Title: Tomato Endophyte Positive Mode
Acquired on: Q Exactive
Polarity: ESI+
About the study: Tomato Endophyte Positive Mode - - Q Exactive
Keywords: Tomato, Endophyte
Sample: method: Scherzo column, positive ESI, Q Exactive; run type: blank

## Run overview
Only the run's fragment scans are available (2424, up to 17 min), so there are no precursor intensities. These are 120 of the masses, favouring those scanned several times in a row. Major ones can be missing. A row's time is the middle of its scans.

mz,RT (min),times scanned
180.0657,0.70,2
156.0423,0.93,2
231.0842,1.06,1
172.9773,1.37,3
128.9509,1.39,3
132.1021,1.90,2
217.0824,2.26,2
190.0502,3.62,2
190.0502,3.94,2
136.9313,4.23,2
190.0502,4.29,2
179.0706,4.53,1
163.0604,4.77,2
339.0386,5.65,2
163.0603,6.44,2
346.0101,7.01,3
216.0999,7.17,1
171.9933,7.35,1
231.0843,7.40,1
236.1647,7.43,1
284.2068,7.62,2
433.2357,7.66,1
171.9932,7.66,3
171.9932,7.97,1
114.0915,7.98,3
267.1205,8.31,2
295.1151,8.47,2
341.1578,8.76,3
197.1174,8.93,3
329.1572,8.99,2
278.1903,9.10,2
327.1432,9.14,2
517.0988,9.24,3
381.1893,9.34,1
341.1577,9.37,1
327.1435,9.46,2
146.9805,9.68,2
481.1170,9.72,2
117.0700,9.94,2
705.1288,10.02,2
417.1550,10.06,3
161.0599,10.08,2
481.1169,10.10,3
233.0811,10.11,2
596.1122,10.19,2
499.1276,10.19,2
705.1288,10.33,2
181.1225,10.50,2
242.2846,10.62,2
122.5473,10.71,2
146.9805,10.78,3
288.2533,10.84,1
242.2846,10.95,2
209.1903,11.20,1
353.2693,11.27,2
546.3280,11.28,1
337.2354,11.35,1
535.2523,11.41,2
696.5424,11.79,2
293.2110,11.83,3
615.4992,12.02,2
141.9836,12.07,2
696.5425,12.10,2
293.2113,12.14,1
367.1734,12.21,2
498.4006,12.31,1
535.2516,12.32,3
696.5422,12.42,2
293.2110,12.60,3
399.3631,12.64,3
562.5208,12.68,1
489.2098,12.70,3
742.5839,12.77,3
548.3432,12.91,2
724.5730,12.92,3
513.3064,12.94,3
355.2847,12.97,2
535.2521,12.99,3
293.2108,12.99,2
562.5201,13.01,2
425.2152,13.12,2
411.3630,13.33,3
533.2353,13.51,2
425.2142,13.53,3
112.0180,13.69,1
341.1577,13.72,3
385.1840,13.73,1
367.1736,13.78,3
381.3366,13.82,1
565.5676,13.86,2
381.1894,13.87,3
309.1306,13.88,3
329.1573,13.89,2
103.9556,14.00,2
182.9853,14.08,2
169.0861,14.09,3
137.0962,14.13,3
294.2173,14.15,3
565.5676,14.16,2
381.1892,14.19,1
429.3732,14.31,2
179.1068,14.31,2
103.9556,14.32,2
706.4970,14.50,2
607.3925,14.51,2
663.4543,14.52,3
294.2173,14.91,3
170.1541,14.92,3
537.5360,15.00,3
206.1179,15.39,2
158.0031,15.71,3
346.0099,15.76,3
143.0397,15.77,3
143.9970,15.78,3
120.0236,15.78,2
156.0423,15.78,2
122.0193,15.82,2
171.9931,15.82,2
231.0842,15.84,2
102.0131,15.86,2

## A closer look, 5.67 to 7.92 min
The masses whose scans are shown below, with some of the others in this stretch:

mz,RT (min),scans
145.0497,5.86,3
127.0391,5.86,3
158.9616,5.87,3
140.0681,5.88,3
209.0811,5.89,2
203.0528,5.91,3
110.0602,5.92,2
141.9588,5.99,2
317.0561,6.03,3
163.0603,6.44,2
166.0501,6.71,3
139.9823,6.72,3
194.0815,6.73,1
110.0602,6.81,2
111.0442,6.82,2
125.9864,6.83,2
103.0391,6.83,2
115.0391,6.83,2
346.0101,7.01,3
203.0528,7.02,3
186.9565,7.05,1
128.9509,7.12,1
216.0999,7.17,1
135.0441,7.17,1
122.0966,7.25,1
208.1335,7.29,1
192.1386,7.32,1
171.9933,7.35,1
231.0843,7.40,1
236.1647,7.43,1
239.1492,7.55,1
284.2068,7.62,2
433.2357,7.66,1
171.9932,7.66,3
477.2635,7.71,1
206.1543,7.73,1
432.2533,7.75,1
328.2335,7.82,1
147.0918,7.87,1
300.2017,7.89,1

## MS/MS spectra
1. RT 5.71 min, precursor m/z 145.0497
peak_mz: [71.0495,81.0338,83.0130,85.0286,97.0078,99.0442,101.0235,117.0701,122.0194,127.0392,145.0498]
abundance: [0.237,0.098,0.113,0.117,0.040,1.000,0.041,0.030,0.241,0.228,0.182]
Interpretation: Composition C6H9O4+; not identified further.
Peak formulas, by exact mass: 145.0498 C6H9O4+ (precursor); 127.0392 C6H7O3+; 101.0235 C4H5O3+; 99.0442 C5H7O2+; 85.0286 C4H5O2+; 83.0130 C4H3O2+; 81.0338 C5H5O+; 71.0495 C4H7O+

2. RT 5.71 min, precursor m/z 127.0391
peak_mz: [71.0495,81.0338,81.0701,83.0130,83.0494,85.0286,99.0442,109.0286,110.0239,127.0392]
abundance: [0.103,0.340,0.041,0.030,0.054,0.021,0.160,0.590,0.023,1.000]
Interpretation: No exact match. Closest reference: 3,4-dihydroxyphenylglycol, OCC(O)c1ccc(O)c(O)c1 ([M+H-H2O]+ 153.0546), shifted by -26.0157 (-C2H2). Ion formula C6H7O3+. The link is tentative.
Peak formulas, by exact mass: 127.0392 C6H7O3+ (precursor); 109.0286 C6H5O2+; 99.0442 C5H7O2+; 85.0286 C4H5O2+; 83.0494 C5H7O+; 83.0130 C4H3O2+; 81.0338 C5H5O+; 71.0495 C4H7O+

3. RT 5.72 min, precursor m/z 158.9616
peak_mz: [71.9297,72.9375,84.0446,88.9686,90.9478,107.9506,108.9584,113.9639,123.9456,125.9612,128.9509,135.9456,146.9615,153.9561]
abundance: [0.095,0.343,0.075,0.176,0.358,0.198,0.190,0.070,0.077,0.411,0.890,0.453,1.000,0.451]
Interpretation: Reads as salt cluster ion.

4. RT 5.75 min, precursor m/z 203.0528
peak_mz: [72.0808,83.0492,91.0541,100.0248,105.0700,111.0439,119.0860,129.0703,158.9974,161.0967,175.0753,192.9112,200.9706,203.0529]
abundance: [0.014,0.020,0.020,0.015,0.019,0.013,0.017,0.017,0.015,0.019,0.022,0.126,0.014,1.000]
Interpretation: Best ion formula, uncertain: C6H12NaO6+. Another ion of the same compound would help confirm this.

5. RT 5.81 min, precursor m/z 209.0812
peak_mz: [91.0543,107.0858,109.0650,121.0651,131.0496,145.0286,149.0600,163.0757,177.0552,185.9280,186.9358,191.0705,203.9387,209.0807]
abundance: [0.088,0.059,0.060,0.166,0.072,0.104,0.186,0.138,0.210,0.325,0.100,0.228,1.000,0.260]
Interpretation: Composition C11H13O4+; not identified further.

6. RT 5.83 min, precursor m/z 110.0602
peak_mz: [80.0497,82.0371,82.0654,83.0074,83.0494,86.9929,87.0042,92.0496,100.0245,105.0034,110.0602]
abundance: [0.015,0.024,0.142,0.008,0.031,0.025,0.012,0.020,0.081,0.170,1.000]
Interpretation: Composition C6H8NO+; not identified further.

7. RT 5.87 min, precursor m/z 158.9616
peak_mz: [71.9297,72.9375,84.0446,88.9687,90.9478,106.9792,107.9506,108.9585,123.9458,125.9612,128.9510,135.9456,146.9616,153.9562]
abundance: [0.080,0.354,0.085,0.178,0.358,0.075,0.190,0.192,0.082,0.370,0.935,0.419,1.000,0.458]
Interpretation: Reads as salt cluster ion.

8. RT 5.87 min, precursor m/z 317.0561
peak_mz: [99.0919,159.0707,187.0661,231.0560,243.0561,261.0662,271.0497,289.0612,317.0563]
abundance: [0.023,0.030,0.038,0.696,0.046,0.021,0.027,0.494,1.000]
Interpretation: Neutral losses: CO to 289.0612, C3H2O3 to 231.0560. Formula candidates: C9H19O8P2+, score 0.25; C10H13N4O6S+, score 0.08.

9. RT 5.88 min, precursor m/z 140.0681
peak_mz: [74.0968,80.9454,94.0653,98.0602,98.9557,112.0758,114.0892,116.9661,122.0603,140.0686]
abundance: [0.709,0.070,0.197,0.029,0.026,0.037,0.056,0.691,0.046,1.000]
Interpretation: Reads as inorganic or metal-containing ion. A better scan would help confirm this.

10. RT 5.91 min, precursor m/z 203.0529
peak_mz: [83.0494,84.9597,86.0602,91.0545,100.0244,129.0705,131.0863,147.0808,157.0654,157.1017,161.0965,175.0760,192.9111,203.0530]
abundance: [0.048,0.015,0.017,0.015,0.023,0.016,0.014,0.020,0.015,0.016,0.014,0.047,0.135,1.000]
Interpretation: Best ion formula, uncertain: C6H12NaO6+. Another ion of the same compound would help confirm this.

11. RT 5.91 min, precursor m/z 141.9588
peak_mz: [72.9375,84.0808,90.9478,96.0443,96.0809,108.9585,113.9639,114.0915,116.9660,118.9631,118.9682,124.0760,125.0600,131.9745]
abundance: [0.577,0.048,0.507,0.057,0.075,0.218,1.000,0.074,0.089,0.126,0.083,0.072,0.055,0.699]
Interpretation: Reads as inorganic or metal-containing ion.

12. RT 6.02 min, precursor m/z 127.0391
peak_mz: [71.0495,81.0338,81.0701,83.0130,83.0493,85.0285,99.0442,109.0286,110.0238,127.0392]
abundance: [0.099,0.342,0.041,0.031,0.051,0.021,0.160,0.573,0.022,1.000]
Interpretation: Level 3: related to the [M+H]+ ion of a known compound, Cc1cc(O)c(C)o1, with +O -H2 (+13.9793 Da). Formula C6H6O3, [M+H]+. Most simply CH2 oxidized to a carbonyl, position undetermined. The formula is firmer than the structure.
Peak formulas, by exact mass: 127.0392 C6H7O3+ (precursor); 109.0286 C6H5O2+; 99.0442 C5H7O2+; 85.0285 C4H5O2+; 83.0130 C4H3O2+; 81.0338 C5H5O+; 71.0495 C4H7O+

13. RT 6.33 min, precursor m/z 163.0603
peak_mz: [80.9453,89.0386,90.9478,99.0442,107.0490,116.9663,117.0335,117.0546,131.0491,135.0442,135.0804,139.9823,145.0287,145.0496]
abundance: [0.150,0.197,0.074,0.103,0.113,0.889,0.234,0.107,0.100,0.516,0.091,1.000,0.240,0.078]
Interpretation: Best ion formula, uncertain: C6H11O5+. Much of the strong signal is not assigned to this ion.

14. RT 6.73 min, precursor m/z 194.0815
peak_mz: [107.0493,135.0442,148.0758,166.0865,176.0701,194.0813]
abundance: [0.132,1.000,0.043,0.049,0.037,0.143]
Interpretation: Composition C10H12NO3+; not identified further.
Peak formulas, by exact mass: 194.0813 C10H12NO3+ (precursor); 166.0865 C9H12NO2+; 148.0758 C9H10NO+; 135.0442 C8H7O2+; 107.0493 C7H7O+

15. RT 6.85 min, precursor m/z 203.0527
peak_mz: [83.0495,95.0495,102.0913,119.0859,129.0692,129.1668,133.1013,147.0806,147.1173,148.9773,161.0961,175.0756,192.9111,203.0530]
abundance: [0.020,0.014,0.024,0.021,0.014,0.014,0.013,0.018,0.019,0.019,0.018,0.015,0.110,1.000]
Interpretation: Best ion formula, uncertain: C6H12NaO6+. Another ion of the same compound would help confirm this.

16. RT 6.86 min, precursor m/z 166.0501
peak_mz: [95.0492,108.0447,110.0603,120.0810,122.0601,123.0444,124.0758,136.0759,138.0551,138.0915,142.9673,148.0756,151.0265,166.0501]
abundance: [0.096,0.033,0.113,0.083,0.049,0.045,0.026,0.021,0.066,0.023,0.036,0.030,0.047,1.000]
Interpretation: Likely formula C8H7NO3 ([M+H]+, ion C8H8NO3+).
Peak formulas, by exact mass: 166.0501 C8H8NO3+ (precursor); 151.0265 C7H5NO3+•; 138.0551 C7H8NO2+; 123.0444 C7H7O2+; 122.0601 C7H8NO+; 110.0603 C6H8NO+; 108.0447 C6H6NO+; 95.0492 C6H7O+
Chance of each structure for C8H7NO3 [M+H]+: 0.45 Coixol, COc1ccc2nc(O)oc2c1; 0.11 5-methoxy-3H-1,3-benzoxazol-2-one, COc1ccc2oc(=O)[nH]c2c1; 0.44 none of these

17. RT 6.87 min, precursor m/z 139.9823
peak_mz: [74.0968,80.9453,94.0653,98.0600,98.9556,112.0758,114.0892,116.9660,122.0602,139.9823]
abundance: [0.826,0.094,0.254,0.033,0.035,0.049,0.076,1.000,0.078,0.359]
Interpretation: Reads as inorganic or metal-containing ion. A better scan would help confirm this.

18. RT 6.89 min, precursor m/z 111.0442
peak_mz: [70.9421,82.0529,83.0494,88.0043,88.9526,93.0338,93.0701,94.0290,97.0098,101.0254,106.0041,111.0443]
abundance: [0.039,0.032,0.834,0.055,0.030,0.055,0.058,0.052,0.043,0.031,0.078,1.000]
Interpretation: Likely formula C6H6O2 ([M+H]+, ion C6H7O2+).
Peak formulas, by exact mass: 111.0443 C6H7O2+ (precursor); 93.0338 C6H5O+; 83.0494 C5H7O+
Chance of each structure for C6H6O2 [M+H]+: 0.09 Hydroquinone, Oc1ccc(O)cc1; 0.06 Resorcinol, Oc1cccc(O)c1; 0.06 Catechol, Oc1ccccc1O; 0.04 5-Methylfurfural, Cc1ccc(C=O)o1; 0.75 none of these

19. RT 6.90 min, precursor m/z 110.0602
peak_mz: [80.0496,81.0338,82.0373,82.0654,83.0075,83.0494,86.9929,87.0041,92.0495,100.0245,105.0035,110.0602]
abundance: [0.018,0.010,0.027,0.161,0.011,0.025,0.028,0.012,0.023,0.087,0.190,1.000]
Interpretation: Composition C6H8NO+; not identified further.

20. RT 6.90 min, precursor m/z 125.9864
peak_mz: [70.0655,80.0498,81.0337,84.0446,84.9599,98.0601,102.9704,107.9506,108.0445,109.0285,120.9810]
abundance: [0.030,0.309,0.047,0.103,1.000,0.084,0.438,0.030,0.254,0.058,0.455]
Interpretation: Probably not a sample metabolite as such: calcium adduct ion, CaC3H4NO2+.

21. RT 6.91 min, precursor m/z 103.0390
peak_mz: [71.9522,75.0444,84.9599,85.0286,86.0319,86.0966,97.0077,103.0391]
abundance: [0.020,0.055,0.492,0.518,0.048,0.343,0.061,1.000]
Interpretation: Neutral losses: H2O to 85.0286, CO to 75.0444. By mass alone: 85.0286 C4H5O2+, 75.0444 C3H7O2+.

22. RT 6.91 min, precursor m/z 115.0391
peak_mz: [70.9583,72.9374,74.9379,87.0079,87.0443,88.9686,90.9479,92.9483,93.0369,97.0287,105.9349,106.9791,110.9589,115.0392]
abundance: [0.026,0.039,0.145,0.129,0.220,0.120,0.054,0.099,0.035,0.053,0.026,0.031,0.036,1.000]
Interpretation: Neutral losses: H2O to 97.0287, CO to 87.0443, C2H4 to 87.0079. By mass alone: 87.0443 C4H7O2+, 87.0079 C3H3O3+.

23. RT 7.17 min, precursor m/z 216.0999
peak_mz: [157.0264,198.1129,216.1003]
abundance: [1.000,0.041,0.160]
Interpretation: Composition C11H15NNaO2+; not identified further. Another ion of the same compound would help confirm this.
Peak formulas, by exact mass: 216.1003 C11H15NNaO2+ (precursor); 157.0264 C8H6NaO2+

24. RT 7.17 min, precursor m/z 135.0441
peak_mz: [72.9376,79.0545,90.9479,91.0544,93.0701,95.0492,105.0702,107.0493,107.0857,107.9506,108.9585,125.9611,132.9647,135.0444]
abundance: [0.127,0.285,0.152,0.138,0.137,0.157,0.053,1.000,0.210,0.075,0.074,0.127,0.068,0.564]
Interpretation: Composition C8H7O2+; not identified further.
Peak formulas, by exact mass: 135.0444 C8H7O2+ (precursor); 107.0493 C7H7O+; 91.0544 C7H7+; 79.0545 C6H7+
Chance of each structure: 0.09 Mandelic acid, O=C(O)C(O)c1ccccc1 as [M+H-H2O]+; 0.05 Phenoxyacetic acid, O=C(O)COc1ccccc1 as [M+H-H2O]+; 0.04 4-hydroxyphenylacetic acid, O=C(O)Cc1ccc(O)cc1 as [M+H-H2O]+; 0.04 2-Coumaranone, O=C1Cc2ccccc2O1 as [M+H]+; 0.03 3-Hydroxyphenylacetic acid, O=C(O)Cc1cccc(O)c1 as [M+H-H2O]+; 0.75 none of these

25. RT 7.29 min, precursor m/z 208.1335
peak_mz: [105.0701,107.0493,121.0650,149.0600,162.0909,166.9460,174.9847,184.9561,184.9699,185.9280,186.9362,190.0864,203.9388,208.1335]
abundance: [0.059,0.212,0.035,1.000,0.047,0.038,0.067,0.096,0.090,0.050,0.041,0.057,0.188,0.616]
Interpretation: Composition C12H18NO2+; not identified further.
Peak formulas, by exact mass: 208.1335 C12H18NO2+ (precursor); 162.0909 C10H12NO+; 149.0600 C9H9O2+; 107.0493 C7H7O+; 105.0701 C8H9+
Chance of each structure: 0.10 C[N+](C)(C)Cc1ccc(CC(=O)O)cc1 as [M]+ (in silico); 0.05 Phenylalanine betaine, C[N+](C)(C)C(Cc1ccccc1)C(=O)[O-] as [M]+; 0.85 none of these

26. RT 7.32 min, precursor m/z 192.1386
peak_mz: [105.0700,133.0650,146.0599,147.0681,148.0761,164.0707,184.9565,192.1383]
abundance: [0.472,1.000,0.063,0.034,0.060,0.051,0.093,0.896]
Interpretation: Composition C12H18NO+; not identified further.
Peak formulas, by exact mass: 192.1383 C12H18NO+ (precursor); 148.0761 C9H10NO+; 133.0650 C9H9O+; 105.0700 C8H9+
Chance of each structure for C12H18NO [M]+: 0.45 (4-acetylphenyl)methyl-trimethylazanium, CC(=O)c1ccc(C[N+](C)(C)C)cc1; 0.55 none of these

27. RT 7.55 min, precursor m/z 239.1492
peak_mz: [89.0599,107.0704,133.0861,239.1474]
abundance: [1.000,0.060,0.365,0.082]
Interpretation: Composition C10H23O6+; not identified further. Class: Organooxygen compounds. Possibly formed in the source.
Peak formulas, by exact mass: 239.1474 C10H23O6+ (precursor); 133.0861 C6H13O3+; 107.0704 C4H11O3+; 89.0599 C4H9O2+

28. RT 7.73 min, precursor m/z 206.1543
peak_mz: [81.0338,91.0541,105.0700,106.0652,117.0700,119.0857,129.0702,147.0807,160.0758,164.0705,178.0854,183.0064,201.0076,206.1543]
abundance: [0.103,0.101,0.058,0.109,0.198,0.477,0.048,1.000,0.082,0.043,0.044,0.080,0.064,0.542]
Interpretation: Composition C13H20NO+; not identified further.
Peak formulas, by exact mass: 206.1543 C13H20NO+ (precursor); 147.0807 C10H11O+; 129.0702 C10H9+; 119.0857 C9H11+; 117.0700 C9H9+; 106.0652 C7H8N+; 105.0700 C8H9+; 91.0541 C7H7+; 81.0338 C5H5O+

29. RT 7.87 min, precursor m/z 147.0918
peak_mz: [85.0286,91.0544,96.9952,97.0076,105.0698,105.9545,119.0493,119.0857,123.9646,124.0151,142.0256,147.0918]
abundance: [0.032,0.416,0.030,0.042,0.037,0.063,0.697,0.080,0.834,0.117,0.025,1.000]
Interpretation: Best ion formula, uncertain: C9H11N2+. This spectrum alone may not be enough to confirm it.

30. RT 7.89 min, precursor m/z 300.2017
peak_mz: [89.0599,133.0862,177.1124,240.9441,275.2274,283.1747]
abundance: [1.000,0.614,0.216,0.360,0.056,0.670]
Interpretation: [M+NH4]+ of C12H26O7: Hexaethylene glycol, OCCOCCOCCOCCOCCOCCO. Class: Organooxygen compounds.
Peak formulas, by exact mass: 283.1747 C12H27O7+; 133.0862 C6H13O3+; 89.0599 C4H9O2+
Chance of each structure for C12H26O7 [M+NH4]+: 0.92 Hexaethylene glycol, OCCOCCOCCOCCOCCOCCO; 0.08 none of these

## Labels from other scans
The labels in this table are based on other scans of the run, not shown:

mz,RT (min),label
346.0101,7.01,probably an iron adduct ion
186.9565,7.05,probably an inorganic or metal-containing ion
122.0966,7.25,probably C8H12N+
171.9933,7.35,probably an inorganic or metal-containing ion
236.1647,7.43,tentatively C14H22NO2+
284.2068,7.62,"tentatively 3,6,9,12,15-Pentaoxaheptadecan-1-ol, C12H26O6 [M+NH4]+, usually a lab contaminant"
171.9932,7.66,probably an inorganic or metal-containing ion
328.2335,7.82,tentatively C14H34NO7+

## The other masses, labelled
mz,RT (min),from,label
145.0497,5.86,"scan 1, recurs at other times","C6H9O4+ (perhaps background, or a peak's tail)"
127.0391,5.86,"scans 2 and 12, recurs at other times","probably C6H6O3 [M+H]+ (perhaps background, or a peak's tail)"
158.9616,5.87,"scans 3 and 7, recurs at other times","probably a salt cluster ion (perhaps background, or a peak's tail)"
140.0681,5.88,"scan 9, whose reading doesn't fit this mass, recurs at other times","unlabelled (perhaps background, or a peak's tail)"
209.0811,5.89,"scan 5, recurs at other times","probably C11H13O4+ (perhaps background, or a peak's tail)"
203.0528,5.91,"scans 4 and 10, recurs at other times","tentatively C6H12NaO6+ (perhaps background, or a peak's tail)"
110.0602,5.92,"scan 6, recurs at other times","probably C6H8NO+ (perhaps background, or a peak's tail)"
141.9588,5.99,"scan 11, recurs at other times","probably an inorganic or metal-containing ion (perhaps background, or a peak's tail)"
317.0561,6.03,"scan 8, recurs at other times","unlabelled (perhaps background, or a peak's tail)"
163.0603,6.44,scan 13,tentatively C6H11O5+ (the spectrum may be mixed)
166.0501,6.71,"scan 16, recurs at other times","probably C8H7NO3 [M+H]+ (perhaps background, or a peak's tail)"
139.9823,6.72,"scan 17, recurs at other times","probably an inorganic or metal-containing ion (perhaps background, or a peak's tail)"
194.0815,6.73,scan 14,C10H12NO3+
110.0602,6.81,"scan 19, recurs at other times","probably C6H8NO+ (perhaps background, or a peak's tail)"
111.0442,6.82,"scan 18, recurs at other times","probably C6H6O2 [M+H]+ (perhaps background, or a peak's tail)"
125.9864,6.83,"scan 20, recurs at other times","probably a calcium adduct ion (perhaps background, or a peak's tail)"
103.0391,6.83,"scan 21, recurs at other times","unlabelled (perhaps background, or a peak's tail)"
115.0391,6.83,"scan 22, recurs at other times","unlabelled (perhaps background, or a peak's tail)"
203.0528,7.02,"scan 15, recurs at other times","tentatively C6H12NaO6+ (perhaps background, or a peak's tail)"
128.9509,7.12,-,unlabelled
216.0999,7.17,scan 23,probably C11H15NNaO2+
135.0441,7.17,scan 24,C8H7O2+
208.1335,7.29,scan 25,C12H18NO2+
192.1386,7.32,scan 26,C12H18NO+
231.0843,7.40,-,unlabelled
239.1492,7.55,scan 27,C10H23O6+
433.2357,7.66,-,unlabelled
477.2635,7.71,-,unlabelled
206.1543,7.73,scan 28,C13H20NO+
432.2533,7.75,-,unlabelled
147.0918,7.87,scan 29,tentatively C9H11N2+
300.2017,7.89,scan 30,"Hexaethylene glycol, C12H26O7 [M+NH4]+, usually a lab contaminant"